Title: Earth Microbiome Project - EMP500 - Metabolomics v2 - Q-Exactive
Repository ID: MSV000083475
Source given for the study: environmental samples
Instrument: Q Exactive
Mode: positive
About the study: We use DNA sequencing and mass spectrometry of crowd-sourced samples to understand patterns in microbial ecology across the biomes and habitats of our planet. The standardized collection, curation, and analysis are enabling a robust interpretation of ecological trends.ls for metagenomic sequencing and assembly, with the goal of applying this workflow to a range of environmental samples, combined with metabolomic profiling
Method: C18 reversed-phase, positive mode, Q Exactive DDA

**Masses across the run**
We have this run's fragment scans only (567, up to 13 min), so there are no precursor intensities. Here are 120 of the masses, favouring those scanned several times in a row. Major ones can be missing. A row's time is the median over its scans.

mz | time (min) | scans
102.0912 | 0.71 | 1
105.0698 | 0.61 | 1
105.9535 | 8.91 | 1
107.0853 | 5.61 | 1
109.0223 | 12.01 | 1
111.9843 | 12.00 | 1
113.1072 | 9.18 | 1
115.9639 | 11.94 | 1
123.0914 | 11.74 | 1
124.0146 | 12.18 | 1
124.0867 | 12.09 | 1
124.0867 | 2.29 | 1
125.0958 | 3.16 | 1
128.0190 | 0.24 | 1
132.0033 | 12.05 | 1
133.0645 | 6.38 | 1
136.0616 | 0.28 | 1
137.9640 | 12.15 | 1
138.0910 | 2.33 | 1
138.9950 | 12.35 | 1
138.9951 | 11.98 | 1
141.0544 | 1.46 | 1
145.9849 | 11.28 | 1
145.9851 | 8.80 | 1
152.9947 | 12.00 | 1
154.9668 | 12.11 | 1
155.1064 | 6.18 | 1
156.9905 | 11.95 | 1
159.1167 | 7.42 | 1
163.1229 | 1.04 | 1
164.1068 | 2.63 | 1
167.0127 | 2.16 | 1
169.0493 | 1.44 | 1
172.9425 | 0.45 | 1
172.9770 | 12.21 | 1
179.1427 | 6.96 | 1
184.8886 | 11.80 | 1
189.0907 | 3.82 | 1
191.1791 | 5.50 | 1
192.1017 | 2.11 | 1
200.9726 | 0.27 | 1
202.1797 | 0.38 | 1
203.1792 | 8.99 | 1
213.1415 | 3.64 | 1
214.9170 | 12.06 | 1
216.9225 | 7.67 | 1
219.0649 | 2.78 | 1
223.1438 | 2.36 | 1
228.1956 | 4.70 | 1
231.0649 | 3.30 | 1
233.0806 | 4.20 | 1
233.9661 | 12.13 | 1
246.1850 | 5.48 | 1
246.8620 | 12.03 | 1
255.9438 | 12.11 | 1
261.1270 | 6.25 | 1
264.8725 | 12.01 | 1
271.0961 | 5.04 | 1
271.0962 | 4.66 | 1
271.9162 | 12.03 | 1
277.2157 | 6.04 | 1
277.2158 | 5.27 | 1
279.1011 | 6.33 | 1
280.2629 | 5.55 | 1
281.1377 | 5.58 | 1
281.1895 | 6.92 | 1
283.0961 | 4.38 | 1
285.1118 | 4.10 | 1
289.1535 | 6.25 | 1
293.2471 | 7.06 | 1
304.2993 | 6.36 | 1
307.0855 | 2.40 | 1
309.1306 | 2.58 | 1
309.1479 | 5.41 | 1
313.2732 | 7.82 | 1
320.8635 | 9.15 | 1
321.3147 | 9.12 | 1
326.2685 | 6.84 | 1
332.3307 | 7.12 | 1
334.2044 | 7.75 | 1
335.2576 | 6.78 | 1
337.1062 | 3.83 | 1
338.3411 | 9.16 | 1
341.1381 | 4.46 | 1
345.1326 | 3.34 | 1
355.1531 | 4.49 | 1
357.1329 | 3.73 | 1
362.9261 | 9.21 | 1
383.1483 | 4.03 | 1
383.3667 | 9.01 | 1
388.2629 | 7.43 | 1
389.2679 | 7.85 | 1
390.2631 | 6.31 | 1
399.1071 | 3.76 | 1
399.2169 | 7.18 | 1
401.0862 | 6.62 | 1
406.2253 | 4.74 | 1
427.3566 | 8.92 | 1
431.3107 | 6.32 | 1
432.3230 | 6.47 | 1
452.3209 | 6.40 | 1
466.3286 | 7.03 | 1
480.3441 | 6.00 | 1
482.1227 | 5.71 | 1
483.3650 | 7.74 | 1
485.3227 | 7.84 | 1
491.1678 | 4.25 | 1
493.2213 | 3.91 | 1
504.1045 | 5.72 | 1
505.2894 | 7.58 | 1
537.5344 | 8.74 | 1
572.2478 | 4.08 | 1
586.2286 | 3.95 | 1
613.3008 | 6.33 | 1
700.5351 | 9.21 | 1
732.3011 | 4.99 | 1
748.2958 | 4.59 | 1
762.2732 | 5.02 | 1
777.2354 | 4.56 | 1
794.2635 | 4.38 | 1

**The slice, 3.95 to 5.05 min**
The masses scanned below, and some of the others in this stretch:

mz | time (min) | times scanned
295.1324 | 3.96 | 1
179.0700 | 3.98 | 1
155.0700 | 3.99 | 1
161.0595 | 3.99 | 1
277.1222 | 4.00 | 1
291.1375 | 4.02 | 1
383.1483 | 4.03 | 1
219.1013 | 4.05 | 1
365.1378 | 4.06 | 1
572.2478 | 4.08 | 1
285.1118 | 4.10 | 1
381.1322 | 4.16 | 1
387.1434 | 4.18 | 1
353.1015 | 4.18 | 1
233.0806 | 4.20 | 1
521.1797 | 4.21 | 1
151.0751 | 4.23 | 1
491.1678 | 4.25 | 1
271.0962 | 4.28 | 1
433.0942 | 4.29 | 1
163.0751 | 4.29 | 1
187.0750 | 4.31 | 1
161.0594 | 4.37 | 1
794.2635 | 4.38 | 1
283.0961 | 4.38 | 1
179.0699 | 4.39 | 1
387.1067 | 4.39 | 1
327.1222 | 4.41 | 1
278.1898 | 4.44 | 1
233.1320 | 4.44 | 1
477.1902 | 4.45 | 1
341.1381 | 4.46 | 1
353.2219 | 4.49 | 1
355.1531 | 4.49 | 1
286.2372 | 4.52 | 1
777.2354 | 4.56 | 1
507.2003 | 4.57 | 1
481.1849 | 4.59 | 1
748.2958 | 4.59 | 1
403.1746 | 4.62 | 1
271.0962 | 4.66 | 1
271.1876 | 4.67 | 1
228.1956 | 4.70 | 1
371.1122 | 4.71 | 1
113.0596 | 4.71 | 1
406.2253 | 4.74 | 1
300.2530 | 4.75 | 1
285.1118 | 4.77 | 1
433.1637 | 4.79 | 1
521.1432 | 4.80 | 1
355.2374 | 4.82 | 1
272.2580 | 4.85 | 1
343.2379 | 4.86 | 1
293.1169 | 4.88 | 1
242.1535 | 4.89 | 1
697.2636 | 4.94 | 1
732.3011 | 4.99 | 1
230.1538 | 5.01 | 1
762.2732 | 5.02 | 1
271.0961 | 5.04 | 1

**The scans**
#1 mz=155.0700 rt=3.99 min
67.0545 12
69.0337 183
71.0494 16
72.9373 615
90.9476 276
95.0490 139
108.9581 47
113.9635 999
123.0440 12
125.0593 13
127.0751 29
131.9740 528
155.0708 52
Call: The ion is C8H11O3+. This scan alone may not settle the call. Much of the strong signal is not assigned to this ion.

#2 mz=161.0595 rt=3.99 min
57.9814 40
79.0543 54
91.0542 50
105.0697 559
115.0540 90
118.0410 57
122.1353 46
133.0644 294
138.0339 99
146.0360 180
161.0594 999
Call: The ion is C10H9O2+. Likely class: Cinnamic acids and derivatives.
Annotated peaks:
m/z 79.0543 C6H7+ (loss of C4H2O2)
m/z 91.0542 C7H7+ (loss of C3H2O2)
m/z 105.0697 C8H9+ (loss of C2O2)
m/z 115.0540 C9H7+ (loss of CH2O2)
m/z 118.0410 C8H6O+•
m/z 133.0644 C9H9O+ (loss of CO)
m/z 146.0360 C9H6O2+•
m/z 161.0594 C10H9O2+ precursor

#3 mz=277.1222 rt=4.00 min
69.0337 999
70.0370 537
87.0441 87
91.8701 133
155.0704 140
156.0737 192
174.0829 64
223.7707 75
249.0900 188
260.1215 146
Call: The ion is C19H17O2+. This scan alone may not settle the call.
Annotated peaks:
m/z 69.0337 C4H5O+
m/z 87.0441 C4H7O2+ (loss of C15H10)
m/z 249.0900 C17H13O2+ (loss of C2H4)

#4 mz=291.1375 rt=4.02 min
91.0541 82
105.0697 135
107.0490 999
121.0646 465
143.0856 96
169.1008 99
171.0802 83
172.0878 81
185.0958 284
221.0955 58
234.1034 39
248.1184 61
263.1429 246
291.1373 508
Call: The ion is C20H19O2+.
Annotated peaks:
m/z 91.0541 C7H7+
m/z 105.0697 C8H9+ (loss of C12H10O2)
m/z 107.0490 C7H7O+ (loss of C13H12O)
m/z 121.0646 C8H9O+ (loss of C12H10O)
m/z 143.0856 C11H11+ (loss of C9H8O2)
m/z 169.1008 C13H13+ (loss of C7H6O2)
m/z 171.0802 C12H11O+ (loss of C8H8O)
m/z 185.0958 C13H13O+ (loss of C7H6O)
m/z 221.0955 C16H13O+ (loss of C4H6O)
m/z 263.1429 C19H19O+ (loss of CO)
m/z 291.1373 C20H19O2+ precursor

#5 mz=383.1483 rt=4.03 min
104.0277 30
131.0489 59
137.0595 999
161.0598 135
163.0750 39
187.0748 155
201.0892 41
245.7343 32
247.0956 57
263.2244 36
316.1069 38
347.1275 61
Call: The ion is C22H23O6+. This scan alone may not settle the call.
Annotated peaks:
m/z 131.0489 C9H7O+
m/z 137.0595 C8H9O2+
m/z 161.0598 C10H9O2+
m/z 187.0748 C12H11O2+ (loss of C10H12O4)
m/z 247.0956 C14H15O4+ (loss of C8H8O2)
m/z 347.1275 C22H19O4+ (loss of 2 H2O)

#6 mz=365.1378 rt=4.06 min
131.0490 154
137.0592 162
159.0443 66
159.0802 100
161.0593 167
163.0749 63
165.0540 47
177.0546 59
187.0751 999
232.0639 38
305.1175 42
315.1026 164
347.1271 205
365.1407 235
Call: The ion is C22H21O5+.
Annotated peaks:
m/z 131.0490 C9H7O+
m/z 137.0592 C8H9O2+
m/z 159.0443 C10H7O2+
m/z 159.0802 C11H11O+
m/z 161.0593 C10H9O2+
m/z 163.0749 C10H11O2+
m/z 165.0540 C9H9O3+
m/z 177.0546 C10H9O3+ (loss of C12H12O2)
m/z 187.0751 C12H11O2+ (loss of C10H10O3)
m/z 305.1175 C20H17O3+ (loss of C2H4O2)
m/z 347.1271 C22H19O4+ (loss of H2O)
m/z 365.1407 C22H21O5+ precursor

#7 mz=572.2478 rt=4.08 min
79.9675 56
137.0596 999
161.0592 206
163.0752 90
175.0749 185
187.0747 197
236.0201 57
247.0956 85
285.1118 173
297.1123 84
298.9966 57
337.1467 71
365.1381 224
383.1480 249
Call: Ion C30H38NO10+, likely [M+NH4]+ of C30H34O10; structure open.
Annotated peaks:
m/z 137.0596 C8H9O2+
m/z 161.0592 C10H9O2+
m/z 163.0752 C10H11O2+
m/z 175.0749 C11H11O2+
m/z 187.0747 C12H11O2+
m/z 247.0956 C14H15O4+
m/z 285.1118 C17H17O4+
m/z 297.1123 C18H17O4+
m/z 365.1381 C22H21O5+
m/z 383.1480 C22H23O6+ (loss of C8H15NO4)

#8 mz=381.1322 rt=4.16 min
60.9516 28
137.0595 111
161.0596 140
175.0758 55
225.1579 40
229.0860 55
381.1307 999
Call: Best ion formula, uncertain: C22H21O6+. This ion alone may not settle the call.
Annotated peaks:
m/z 137.0595 C8H9O2+
m/z 161.0596 C10H9O2+
m/z 175.0758 C11H11O2+
m/z 229.0860 C14H13O3+ (loss of C8H8O3)
m/z 381.1307 C22H21O6+ precursor

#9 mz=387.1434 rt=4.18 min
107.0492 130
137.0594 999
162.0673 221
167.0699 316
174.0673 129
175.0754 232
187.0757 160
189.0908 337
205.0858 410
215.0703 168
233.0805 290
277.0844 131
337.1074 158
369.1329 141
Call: [M+H]+ of C21H22O7; a weak lead is COc1cc(CC2COC(=O)C2=Cc2cc(OC)c(O)c(OC)c2)ccc1O or something close to it. Likely class: Furanoid lignans.
Annotated peaks:
m/z 107.0492 C7H7O+
m/z 137.0594 C8H9O2+
m/z 162.0673 C10H10O2+•
m/z 167.0699 C9H11O3+
m/z 174.0673 C11H10O2+•
m/z 175.0754 C11H11O2+
m/z 187.0757 C12H11O2+
m/z 189.0908 C12H13O2+ (loss of C9H10O5)
m/z 205.0858 C12H13O3+ (loss of C9H10O4)
m/z 215.0703 C13H11O3+ (loss of C8H12O4)
m/z 233.0805 C13H13O4+ (loss of C8H10O3)
m/z 337.1074 C20H17O5+
m/z 369.1329 C21H21O6+ (loss of H2O)

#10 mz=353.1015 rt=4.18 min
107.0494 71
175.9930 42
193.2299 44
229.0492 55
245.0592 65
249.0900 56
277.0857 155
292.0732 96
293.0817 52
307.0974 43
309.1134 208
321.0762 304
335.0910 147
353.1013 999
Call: Ion C20H17O6+, likely [M+H]+ of C20H16O6; structure open. Likely class: Arylnaphthalene lignans.
Annotated peaks:
m/z 107.0494 C7H7O+
m/z 229.0492 C13H9O4+ (loss of C7H8O2)
m/z 245.0592 C17H9O2+ (loss of C3H8O4)
m/z 249.0900 C17H13O2+ (loss of C3H4O4)
m/z 277.0857 C18H13O3+ (loss of C2H4O3)
m/z 292.0732 C18H12O4+•
m/z 321.0762 C19H13O5+ (loss of CH4O)
m/z 335.0910 C20H15O5+ (loss of H2O)
m/z 353.1013 C20H17O6+ precursor

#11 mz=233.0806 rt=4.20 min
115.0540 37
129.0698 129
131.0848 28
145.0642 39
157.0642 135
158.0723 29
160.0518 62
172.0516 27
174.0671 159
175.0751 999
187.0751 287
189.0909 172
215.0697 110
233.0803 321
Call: The ion is C13H13O4+.
Annotated peaks:
m/z 129.0698 C10H9+ (loss of C3H4O4)
m/z 157.0642 C11H9O+ (loss of C2H4O3)
m/z 174.0671 C11H10O2+•
m/z 175.0751 C11H11O2+ (loss of C2H2O2)
m/z 187.0751 C12H11O2+ (loss of CH2O2)
m/z 189.0909 C12H13O2+ (loss of CO2)
m/z 215.0697 C13H11O3+ (loss of H2O)
m/z 233.0803 C13H13O4+ precursor

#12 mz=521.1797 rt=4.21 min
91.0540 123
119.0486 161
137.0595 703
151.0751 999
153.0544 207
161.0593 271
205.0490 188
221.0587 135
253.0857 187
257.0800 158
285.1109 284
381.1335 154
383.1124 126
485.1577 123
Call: Ion C29H29O9+, likely [M+H]+ of C29H28O9; structure open.
Annotated peaks:
m/z 91.0540 C7H7+
m/z 119.0486 C8H7O+
m/z 137.0595 C8H9O2+
m/z 151.0751 C9H11O2+
m/z 153.0544 C8H9O3+
m/z 161.0593 C10H9O2+
m/z 205.0490 C11H9O4+
m/z 221.0587 C15H9O2+
m/z 253.0857 C16H13O3+
m/z 257.0800 C15H13O4+
m/z 285.1109 C17H17O4+
m/z 381.1335 C22H21O6+ (loss of C7H8O3)
m/z 383.1124 C21H19O7+ (loss of C8H10O2)
m/z 485.1577 C29H25O7+ (loss of 2 H2O)

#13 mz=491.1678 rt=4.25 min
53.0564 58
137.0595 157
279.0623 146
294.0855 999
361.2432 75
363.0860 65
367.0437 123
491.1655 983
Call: Candidate ion formulas, none certain: C26H28NaO8+ 0.16. Fragments with one fitting formula: 137.0595 C8H9O2+.

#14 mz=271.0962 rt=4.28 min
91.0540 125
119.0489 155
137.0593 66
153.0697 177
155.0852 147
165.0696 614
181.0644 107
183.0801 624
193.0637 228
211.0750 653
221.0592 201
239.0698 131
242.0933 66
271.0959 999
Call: [M+H]+ of C16H14O4; a weak lead is COc1cc(C=Cc2ccc(O)c(C=O)c2)ccc1O or something close to it. Likely class: Stilbenes.
Ranked candidates for C16H14O4 [M+H]+:
COc1cc(C=Cc2ccc(O)c(C=O)c2)ccc1O: 0.12
COc1cc(C=Cc2ccc(O)cc2)cc(C=O)c1O (in silico): 0.05
not listed: 0.83
Annotated peaks:
m/z 91.0540 C7H7+ (loss of C9H8O4)
m/z 119.0489 C8H7O+ (loss of C8H8O3)
m/z 137.0593 C8H9O2+ (loss of C8H6O2)
m/z 153.0697 C12H9+ (loss of C4H6O4)
m/z 155.0852 C12H11+ (loss of C4H4O4)
m/z 165.0696 C13H9+ (loss of C3H6O4)
m/z 181.0644 C13H9O+ (loss of C3H6O3)
m/z 183.0801 C13H11O+ (loss of C3H4O3)
m/z 193.0637 C14H9O+ (loss of C2H6O3)
m/z 211.0750 C14H11O2+ (loss of C2H4O2)
m/z 221.0592 C15H9O2+
m/z 239.0698 C15H11O3+ (loss of CH4O)
m/z 242.0933 C15H14O3+•
m/z 271.0959 C16H15O4+ precursor

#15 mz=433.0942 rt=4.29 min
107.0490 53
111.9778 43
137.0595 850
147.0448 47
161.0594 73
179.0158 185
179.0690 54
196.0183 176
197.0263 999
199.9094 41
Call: Fragments with one fitting formula: 137.0595 C8H9O2+, 107.0490 C7H7O+.

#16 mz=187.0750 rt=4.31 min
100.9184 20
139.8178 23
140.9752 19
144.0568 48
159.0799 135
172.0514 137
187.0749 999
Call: The ion is C12H11O2+.
Annotated peaks:
m/z 144.0568 C10H8O+•
m/z 159.0799 C11H11O+ (loss of CO)
m/z 172.0514 C11H8O2+•
m/z 187.0749 C12H11O2+ precursor

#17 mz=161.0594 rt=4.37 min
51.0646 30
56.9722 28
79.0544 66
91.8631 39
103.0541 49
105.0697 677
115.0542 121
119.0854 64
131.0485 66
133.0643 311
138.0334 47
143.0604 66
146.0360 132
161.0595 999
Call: The ion is C10H9O2+.
Annotated peaks:
m/z 79.0544 C6H7+ (loss of C4H2O2)
m/z 103.0541 C8H7+ (loss of C2H2O2)
m/z 105.0697 C8H9+ (loss of C2O2)
m/z 115.0542 C9H7+ (loss of CH2O2)
m/z 131.0485 C9H7O+ (loss of CH2O)
m/z 133.0643 C9H9O+ (loss of CO)
m/z 146.0360 C9H6O2+•
m/z 161.0595 C10H9O2+ precursor

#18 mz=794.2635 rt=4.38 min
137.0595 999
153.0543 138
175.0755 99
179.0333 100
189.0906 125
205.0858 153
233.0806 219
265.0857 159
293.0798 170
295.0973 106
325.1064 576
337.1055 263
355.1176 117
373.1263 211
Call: Fragments with one fitting formula: 153.0543 C8H9O3+, 137.0595 C8H9O2+.

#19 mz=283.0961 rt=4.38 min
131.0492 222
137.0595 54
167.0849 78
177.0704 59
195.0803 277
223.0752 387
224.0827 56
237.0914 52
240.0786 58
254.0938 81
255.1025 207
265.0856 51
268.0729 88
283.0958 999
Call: The ion is C17H15O4+.
Annotated peaks:
m/z 131.0492 C9H7O+ (loss of C8H8O3)
m/z 137.0595 C8H9O2+ (loss of C9H6O2)
m/z 167.0849 C13H11+ (loss of C4H4O4)
m/z 177.0704 C14H9+ (loss of C3H6O4)
m/z 195.0803 C14H11O+ (loss of C3H4O3)
m/z 223.0752 C15H11O2+ (loss of C2H4O2)
m/z 224.0827 C15H12O2+•
m/z 237.0914 C16H13O2+ (loss of CH2O2)
m/z 240.0786 C15H12O3+•
m/z 254.0938 C16H14O3+•
m/z 265.0856 C17H13O3+ (loss of H2O)
m/z 268.0729 C16H12O4+•
m/z 283.0958 C17H15O4+ precursor

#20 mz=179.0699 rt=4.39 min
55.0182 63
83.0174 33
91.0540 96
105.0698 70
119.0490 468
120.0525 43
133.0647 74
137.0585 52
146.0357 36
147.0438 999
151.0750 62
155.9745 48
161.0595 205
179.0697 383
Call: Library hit: Coniferyl aldehyde; C10H10O3; [M+H]+; COc1cc(C=CC=O)ccc1O.
Annotated peaks:
m/z 55.0182 C3H3O+ (loss of C7H8O2)
m/z 91.0540 C7H7+ benzyl/tropylium
m/z 105.0698 C8H9+ (loss of C2H2O3)
m/z 119.0490 C8H7O+ (loss of C2H4O2)
m/z 133.0647 C9H9O+ (loss of CH2O2)
m/z 147.0438 C9H7O2+ coumaroyl acylium
m/z 151.0750 C9H11O2+ (loss of CO)
m/z 161.0595 C10H9O2+ (loss of H2O)
m/z 179.0697 C10H11O3+ precursor

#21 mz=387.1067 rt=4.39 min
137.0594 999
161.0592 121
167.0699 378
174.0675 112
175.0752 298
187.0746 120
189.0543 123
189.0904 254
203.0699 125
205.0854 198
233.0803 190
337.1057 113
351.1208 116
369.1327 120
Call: Best ion formula, uncertain: C20H19O8+.
Annotated peaks:
m/z 137.0594 C8H9O2+
m/z 161.0592 C10H9O2+
m/z 167.0699 C9H11O3+
m/z 174.0675 C11H10O2+•
m/z 175.0752 C11H11O2+
m/z 187.0746 C12H11O2+
m/z 189.0543 C11H9O3+ (loss of C9H10O5)
m/z 189.0904 C12H13O2+ (loss of C8H6O6)
m/z 203.0699 C12H11O3+ (loss of C8H8O5)
m/z 205.0854 C12H13O3+ (loss of C8H6O5)
m/z 233.0803 C13H13O4+ (loss of C7H6O4)

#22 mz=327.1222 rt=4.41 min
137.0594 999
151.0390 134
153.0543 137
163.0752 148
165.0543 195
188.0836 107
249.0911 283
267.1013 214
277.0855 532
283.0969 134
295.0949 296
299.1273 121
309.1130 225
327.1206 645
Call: The ion is C19H19O5+.
Annotated peaks:
m/z 137.0594 C8H9O2+ (loss of C11H10O3)
m/z 151.0390 C8H7O3+ (loss of C11H12O2)
m/z 153.0543 C8H9O3+ (loss of C11H10O2)
m/z 163.0752 C10H11O2+ (loss of C9H8O3)
m/z 165.0543 C9H9O3+ (loss of C10H10O2)
m/z 188.0836 C12H12O2+•
m/z 249.0911 C17H13O2+ (loss of C2H6O3)
m/z 267.1013 C17H15O3+ (loss of C2H4O2)
m/z 277.0855 C18H13O3+
m/z 283.0969 C17H15O4+ (loss of C2H4O)
m/z 299.1273 C18H19O4+ (loss of CO)
m/z 327.1206 C19H19O5+ precursor

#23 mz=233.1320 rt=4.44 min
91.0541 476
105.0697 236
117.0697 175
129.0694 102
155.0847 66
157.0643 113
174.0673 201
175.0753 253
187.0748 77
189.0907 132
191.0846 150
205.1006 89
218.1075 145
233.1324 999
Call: The ion is C18H17+. This scan alone may not settle the call.
Annotated peaks:
m/z 91.0541 C7H7+ (loss of C11H10)
m/z 105.0697 C8H9+ (loss of C10H8)
m/z 117.0697 C9H9+ (loss of C9H8)
m/z 129.0694 C10H9+ (loss of C8H8)
m/z 155.0847 C12H11+ (loss of C6H6)
m/z 191.0846 C15H11+ (loss of C3H6)
m/z 205.1006 C16H13+ (loss of C2H4)
m/z 233.1324 C18H17+ precursor

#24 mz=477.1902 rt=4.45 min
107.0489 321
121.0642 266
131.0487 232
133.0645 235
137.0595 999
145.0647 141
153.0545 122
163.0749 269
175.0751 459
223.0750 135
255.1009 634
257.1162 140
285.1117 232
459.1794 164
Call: Best ion formula, uncertain: C28H29O7+.
Annotated peaks:
m/z 107.0489 C7H7O+
m/z 121.0642 C8H9O+
m/z 131.0487 C9H7O+
m/z 133.0645 C9H9O+
m/z 137.0595 C8H9O2+
m/z 145.0647 C10H9O+
m/z 153.0545 C8H9O3+
m/z 163.0749 C10H11O2+
m/z 175.0751 C11H11O2+
m/z 223.0750 C15H11O2+
m/z 255.1009 C16H15O3+
m/z 257.1162 C16H17O3+
m/z 285.1117 C17H17O4+ (loss of C11H12O3)
m/z 459.1794 C28H27O6+ (loss of H2O)

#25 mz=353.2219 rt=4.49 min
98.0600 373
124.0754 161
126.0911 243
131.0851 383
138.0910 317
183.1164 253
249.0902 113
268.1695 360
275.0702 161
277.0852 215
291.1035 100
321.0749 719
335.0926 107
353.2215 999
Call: The ion is C22H29N2O2+.
Annotated peaks:
m/z 98.0600 C5H8NO+
m/z 124.0754 C7H10NO+
m/z 126.0911 C7H12NO+
m/z 131.0851 C10H11+
m/z 138.0910 C8H12NO+
m/z 183.1164 C14H15+ (loss of C8H14N2O2)
m/z 268.1695 C18H22NO+ (loss of C4H7NO)
m/z 353.2215 C22H29N2O2+ precursor

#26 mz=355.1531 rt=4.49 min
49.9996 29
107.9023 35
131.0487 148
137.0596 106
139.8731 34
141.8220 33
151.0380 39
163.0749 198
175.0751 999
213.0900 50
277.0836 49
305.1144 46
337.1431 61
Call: The ion is C21H23O5+.
Annotated peaks:
m/z 131.0487 C9H7O+
m/z 137.0596 C8H9O2+
m/z 163.0749 C10H11O2+ (loss of C11H12O3)
m/z 175.0751 C11H11O2+ (loss of C10H12O3)
m/z 213.0900 C14H13O2+ (loss of C7H10O3)
m/z 337.1431 C21H21O4+ (loss of H2O)

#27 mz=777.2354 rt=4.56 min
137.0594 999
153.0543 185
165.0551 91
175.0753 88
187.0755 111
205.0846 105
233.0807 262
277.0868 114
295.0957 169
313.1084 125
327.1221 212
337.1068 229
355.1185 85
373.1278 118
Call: Fragments with one fitting formula: 153.0543 C8H9O3+, 137.0594 C8H9O2+.

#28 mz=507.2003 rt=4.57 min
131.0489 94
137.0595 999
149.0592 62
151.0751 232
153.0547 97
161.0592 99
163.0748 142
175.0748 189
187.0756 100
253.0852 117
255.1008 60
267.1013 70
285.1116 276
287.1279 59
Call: Ion C29H31O8+, likely [M+H]+ of C29H30O8; structure open.
Annotated peaks:
m/z 131.0489 C9H7O+
m/z 137.0595 C8H9O2+
m/z 149.0592 C9H9O2+
m/z 151.0751 C9H11O2+
m/z 153.0547 C8H9O3+
m/z 161.0592 C10H9O2+
m/z 163.0748 C10H11O2+
m/z 175.0748 C11H11O2+
m/z 187.0756 C12H11O2+
m/z 253.0852 C16H13O3+
m/z 255.1008 C16H15O3+
m/z 267.1013 C17H15O3+
m/z 285.1116 C17H17O4+
m/z 287.1279 C17H19O4+

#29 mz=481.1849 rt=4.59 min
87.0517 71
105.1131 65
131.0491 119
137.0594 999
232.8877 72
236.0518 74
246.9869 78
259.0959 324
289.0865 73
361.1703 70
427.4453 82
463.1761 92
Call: Fragments with one fitting formula: 137.0594 C8H9O2+, 105.1131 C3H13N4+.

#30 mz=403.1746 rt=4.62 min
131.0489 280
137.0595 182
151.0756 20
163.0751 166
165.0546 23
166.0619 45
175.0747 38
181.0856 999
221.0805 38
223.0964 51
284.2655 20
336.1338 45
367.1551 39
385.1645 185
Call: Ion C22H27O7+, likely [M+H]+ of C22H26O7; structure open. Likely class: Furanoid lignans.
Ranked candidates for C22H26O7 [M+H]+:
Hernanol, COc1cc(CC2COC(=O)C2Cc2cc(OC)c(OC)c(OC)c2)ccc1O: 0.48
not listed: 0.52
Annotated peaks:
m/z 131.0489 C9H7O+
m/z 137.0595 C8H9O2+
m/z 163.0751 C10H11O2+
m/z 181.0856 C10H13O3+
m/z 223.0964 C12H15O4+ (loss of C10H12O3)
m/z 385.1645 C22H25O6+ (loss of H2O)

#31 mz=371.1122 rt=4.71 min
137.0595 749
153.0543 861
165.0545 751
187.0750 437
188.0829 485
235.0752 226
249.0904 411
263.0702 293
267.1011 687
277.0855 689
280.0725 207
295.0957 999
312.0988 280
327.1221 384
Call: Ion C20H19O7+, likely [M+H]+ of C20H18O7; structure open.
Ranked candidates for C20H18O7 [M+H]+:
COC1=CC(C2c3cc(O)c(OC)cc3CC3C(=O)OCC32)=CC(=O)C1=O: 0.21
COc1cc(C2OC3c4cc(O)c(OC)cc4C4OC(=O)C2C43)ccc1O: 0.09
COC1=CC(C2c3cc(O)c(OC)cc3CC3COC(=O)C32)=CC(=O)C1=O (in silico): 0.06
not listed: 0.64
Annotated peaks:
m/z 137.0595 C8H9O2+
m/z 153.0543 C8H9O3+
m/z 165.0545 C9H9O3+
m/z 187.0750 C12H11O2+ (loss of C8H8O5)
m/z 188.0829 C12H12O2+•
m/z 235.0752 C16H11O2+ (loss of C4H8O5)
m/z 249.0904 C17H13O2+ (loss of C3H6O5)
m/z 263.0702 C17H11O3+ (loss of C3H8O4)
m/z 267.1011 C17H15O3+ (loss of C3H4O4)
m/z 277.0855 C18H13O3+ (loss of C2H6O4)
m/z 280.0725 C17H12O4+•
m/z 295.0957 C18H15O4+ (loss of C2H4O3)
m/z 312.0988 C18H16O5+•
m/z 327.1221 C19H19O5+ (loss of CO2)

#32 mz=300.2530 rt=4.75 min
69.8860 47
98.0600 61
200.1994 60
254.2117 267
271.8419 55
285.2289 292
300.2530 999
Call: Best ion formula, uncertain: C17H34NO3+.
Annotated peaks:
m/z 98.0600 C5H8NO+
m/z 254.2117 C15H28NO2+ (loss of C2H6O)
m/z 300.2530 C17H34NO3+ precursor

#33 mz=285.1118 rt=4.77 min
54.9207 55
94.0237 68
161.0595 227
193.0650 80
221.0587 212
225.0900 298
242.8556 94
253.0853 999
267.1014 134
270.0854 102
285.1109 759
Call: [M+H-H2O]+ of C17H18O5; a weak lead is guaiacyl chalcone, COc1cc(C=CC(O)c2ccc(O)c(OC)c2)ccc1O or something close to it.
Ranked candidates:
guaiacyl chalcone, COc1cc(C=CC(O)c2ccc(O)c(OC)c2)ccc1O as [M+H-H2O]+: 0.32
COc1cc(C=C=Cc2ccc(O)c(OC)c2)ccc1O as [M+H]+: 0.04
not listed: 0.64
Annotated peaks:
m/z 161.0595 C10H9O2+ (loss of C7H8O2)
m/z 193.0650 C14H9O+ (loss of C3H8O3)
m/z 221.0587 C15H9O2+
m/z 225.0900 C15H13O2+ (loss of C2H4O2)
m/z 253.0853 C16H13O3+ (loss of CH4O)
m/z 267.1014 C17H15O3+ (loss of H2O)
m/z 285.1109 C17H17O4+ precursor

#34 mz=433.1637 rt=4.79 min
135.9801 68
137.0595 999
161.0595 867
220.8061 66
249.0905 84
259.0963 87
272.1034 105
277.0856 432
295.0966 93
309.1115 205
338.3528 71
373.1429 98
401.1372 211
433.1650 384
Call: The ion is C26H25O6+.
Annotated peaks:
m/z 137.0595 C8H9O2+
m/z 161.0595 C10H9O2+
m/z 249.0905 C17H13O2+ (loss of C9H12O4)
m/z 259.0963 C15H15O4+ (loss of C11H10O2)
m/z 272.1034 C16H16O4+•
m/z 277.0856 C18H13O3+ (loss of C8H12O3)
m/z 295.0966 C18H15O4+ (loss of C8H10O2)
m/z 309.1115 C19H17O4+ (loss of C7H8O2)
m/z 373.1429 C24H21O4+ (loss of C2H4O2)
m/z 401.1372 C25H21O5+ (loss of CH4O)
m/z 433.1650 C26H25O6+ precursor

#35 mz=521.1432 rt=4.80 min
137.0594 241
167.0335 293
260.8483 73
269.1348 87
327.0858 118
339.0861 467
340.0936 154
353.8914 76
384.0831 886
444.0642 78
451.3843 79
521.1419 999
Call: Candidate ion formulas, none certain: C28H25O10+ 0.89. Top candidate: [M+H]+ of C28H24O10. Assuming C28H25O10+: assigned ions: 339.0861 C19H15O6+, 327.0858 C18H15O6+, 167.0335 C8H7O4+, 137.0594 C8H9O2+.

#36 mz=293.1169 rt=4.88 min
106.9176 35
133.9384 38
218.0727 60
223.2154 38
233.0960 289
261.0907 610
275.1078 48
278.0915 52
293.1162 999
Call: Ion C19H17O3+, likely [M+H]+ of C19H16O3; structure open.
Annotated peaks:
m/z 233.0960 C17H13O+ (loss of C2H4O2)
m/z 261.0907 C18H13O2+ (loss of CH4O)
m/z 293.1162 C19H17O3+ precursor

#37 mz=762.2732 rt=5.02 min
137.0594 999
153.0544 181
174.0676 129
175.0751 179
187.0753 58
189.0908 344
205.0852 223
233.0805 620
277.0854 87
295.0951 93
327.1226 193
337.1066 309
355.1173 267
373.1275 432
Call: Fragments with one fitting formula: 153.0544 C8H9O3+, 137.0594 C8H9O2+.

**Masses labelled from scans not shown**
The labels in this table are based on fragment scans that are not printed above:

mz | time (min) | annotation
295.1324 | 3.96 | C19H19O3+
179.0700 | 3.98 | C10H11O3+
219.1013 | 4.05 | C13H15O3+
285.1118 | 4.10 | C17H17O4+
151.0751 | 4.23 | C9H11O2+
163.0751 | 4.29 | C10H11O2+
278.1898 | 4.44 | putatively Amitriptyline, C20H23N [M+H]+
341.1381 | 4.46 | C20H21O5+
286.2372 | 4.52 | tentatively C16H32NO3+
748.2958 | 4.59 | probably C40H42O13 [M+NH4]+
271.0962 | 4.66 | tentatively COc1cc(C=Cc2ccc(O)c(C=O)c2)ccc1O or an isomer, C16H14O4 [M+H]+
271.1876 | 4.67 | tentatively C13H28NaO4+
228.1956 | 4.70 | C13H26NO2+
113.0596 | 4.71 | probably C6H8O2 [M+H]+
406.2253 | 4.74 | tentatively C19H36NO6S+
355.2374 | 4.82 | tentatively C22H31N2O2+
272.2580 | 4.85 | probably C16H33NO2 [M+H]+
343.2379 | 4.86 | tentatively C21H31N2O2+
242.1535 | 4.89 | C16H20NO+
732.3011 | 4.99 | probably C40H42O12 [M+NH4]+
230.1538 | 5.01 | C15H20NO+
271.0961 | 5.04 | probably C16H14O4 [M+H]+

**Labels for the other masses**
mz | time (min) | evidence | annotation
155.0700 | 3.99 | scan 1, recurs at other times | probably C8H11O3+ (the spectrum may be mixed) (perhaps background, or a peak's tail)
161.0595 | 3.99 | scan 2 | C10H9O2+
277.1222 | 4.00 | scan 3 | probably C19H17O2+
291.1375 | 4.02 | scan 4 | C20H19O2+
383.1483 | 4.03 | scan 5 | probably C22H23O6+
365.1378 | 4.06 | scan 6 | C22H21O5+
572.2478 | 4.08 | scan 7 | probably C30H34O10 [M+NH4]+
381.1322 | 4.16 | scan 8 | tentatively C22H21O6+
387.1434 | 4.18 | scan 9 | tentatively COc1cc(CC2COC(=O)C2=Cc2cc(OC)c(O)c(OC)c2)ccc1O or an isomer, C21H22O7 [M+H]+
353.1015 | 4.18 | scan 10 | probably C20H16O6 [M+H]+
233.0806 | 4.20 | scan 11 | C13H13O4+
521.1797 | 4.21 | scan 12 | probably C29H28O9 [M+H]+
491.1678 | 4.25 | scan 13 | unknown
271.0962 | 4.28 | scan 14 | tentatively COc1cc(C=Cc2ccc(O)c(C=O)c2)ccc1O or an isomer, C16H14O4 [M+H]+
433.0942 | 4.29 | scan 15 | unknown
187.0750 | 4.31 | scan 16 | C12H11O2+
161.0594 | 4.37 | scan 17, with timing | probably [M+H-H2O]+ of the molecule that gives 179.0699 (putatively Coniferyl aldehyde)
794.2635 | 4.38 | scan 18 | unknown
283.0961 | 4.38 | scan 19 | C17H15O4+
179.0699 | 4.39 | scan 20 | putatively Coniferyl aldehyde, C10H10O3 [M+H]+
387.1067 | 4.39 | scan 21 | tentatively C20H19O8+
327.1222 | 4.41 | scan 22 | C19H19O5+
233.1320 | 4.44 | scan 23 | probably C18H17+
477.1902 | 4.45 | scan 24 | tentatively C28H29O7+
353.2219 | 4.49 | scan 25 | C22H29N2O2+
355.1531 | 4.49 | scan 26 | C21H23O5+
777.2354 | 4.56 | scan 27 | unknown
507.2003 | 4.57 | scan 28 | probably C29H30O8 [M+H]+
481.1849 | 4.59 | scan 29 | unknown
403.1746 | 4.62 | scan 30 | probably C22H26O7 [M+H]+
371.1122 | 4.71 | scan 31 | probably C20H18O7 [M+H]+
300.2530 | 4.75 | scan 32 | tentatively C17H34NO3+
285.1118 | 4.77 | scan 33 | tentatively guaiacyl chalcone or an isomer, C17H18O5 [M+H-H2O]+
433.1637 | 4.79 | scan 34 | C26H25O6+
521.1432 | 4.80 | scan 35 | unknown
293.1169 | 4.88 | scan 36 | probably C19H16O3 [M+H]+
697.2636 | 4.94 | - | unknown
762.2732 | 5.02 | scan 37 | unknown

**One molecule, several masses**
- At 4.39 min, 2 masses probably come from one molecule, putatively Coniferyl aldehyde (C10H10O3): 179.0699 [M+H]+ and 161.0594 [M+H-H2O]+.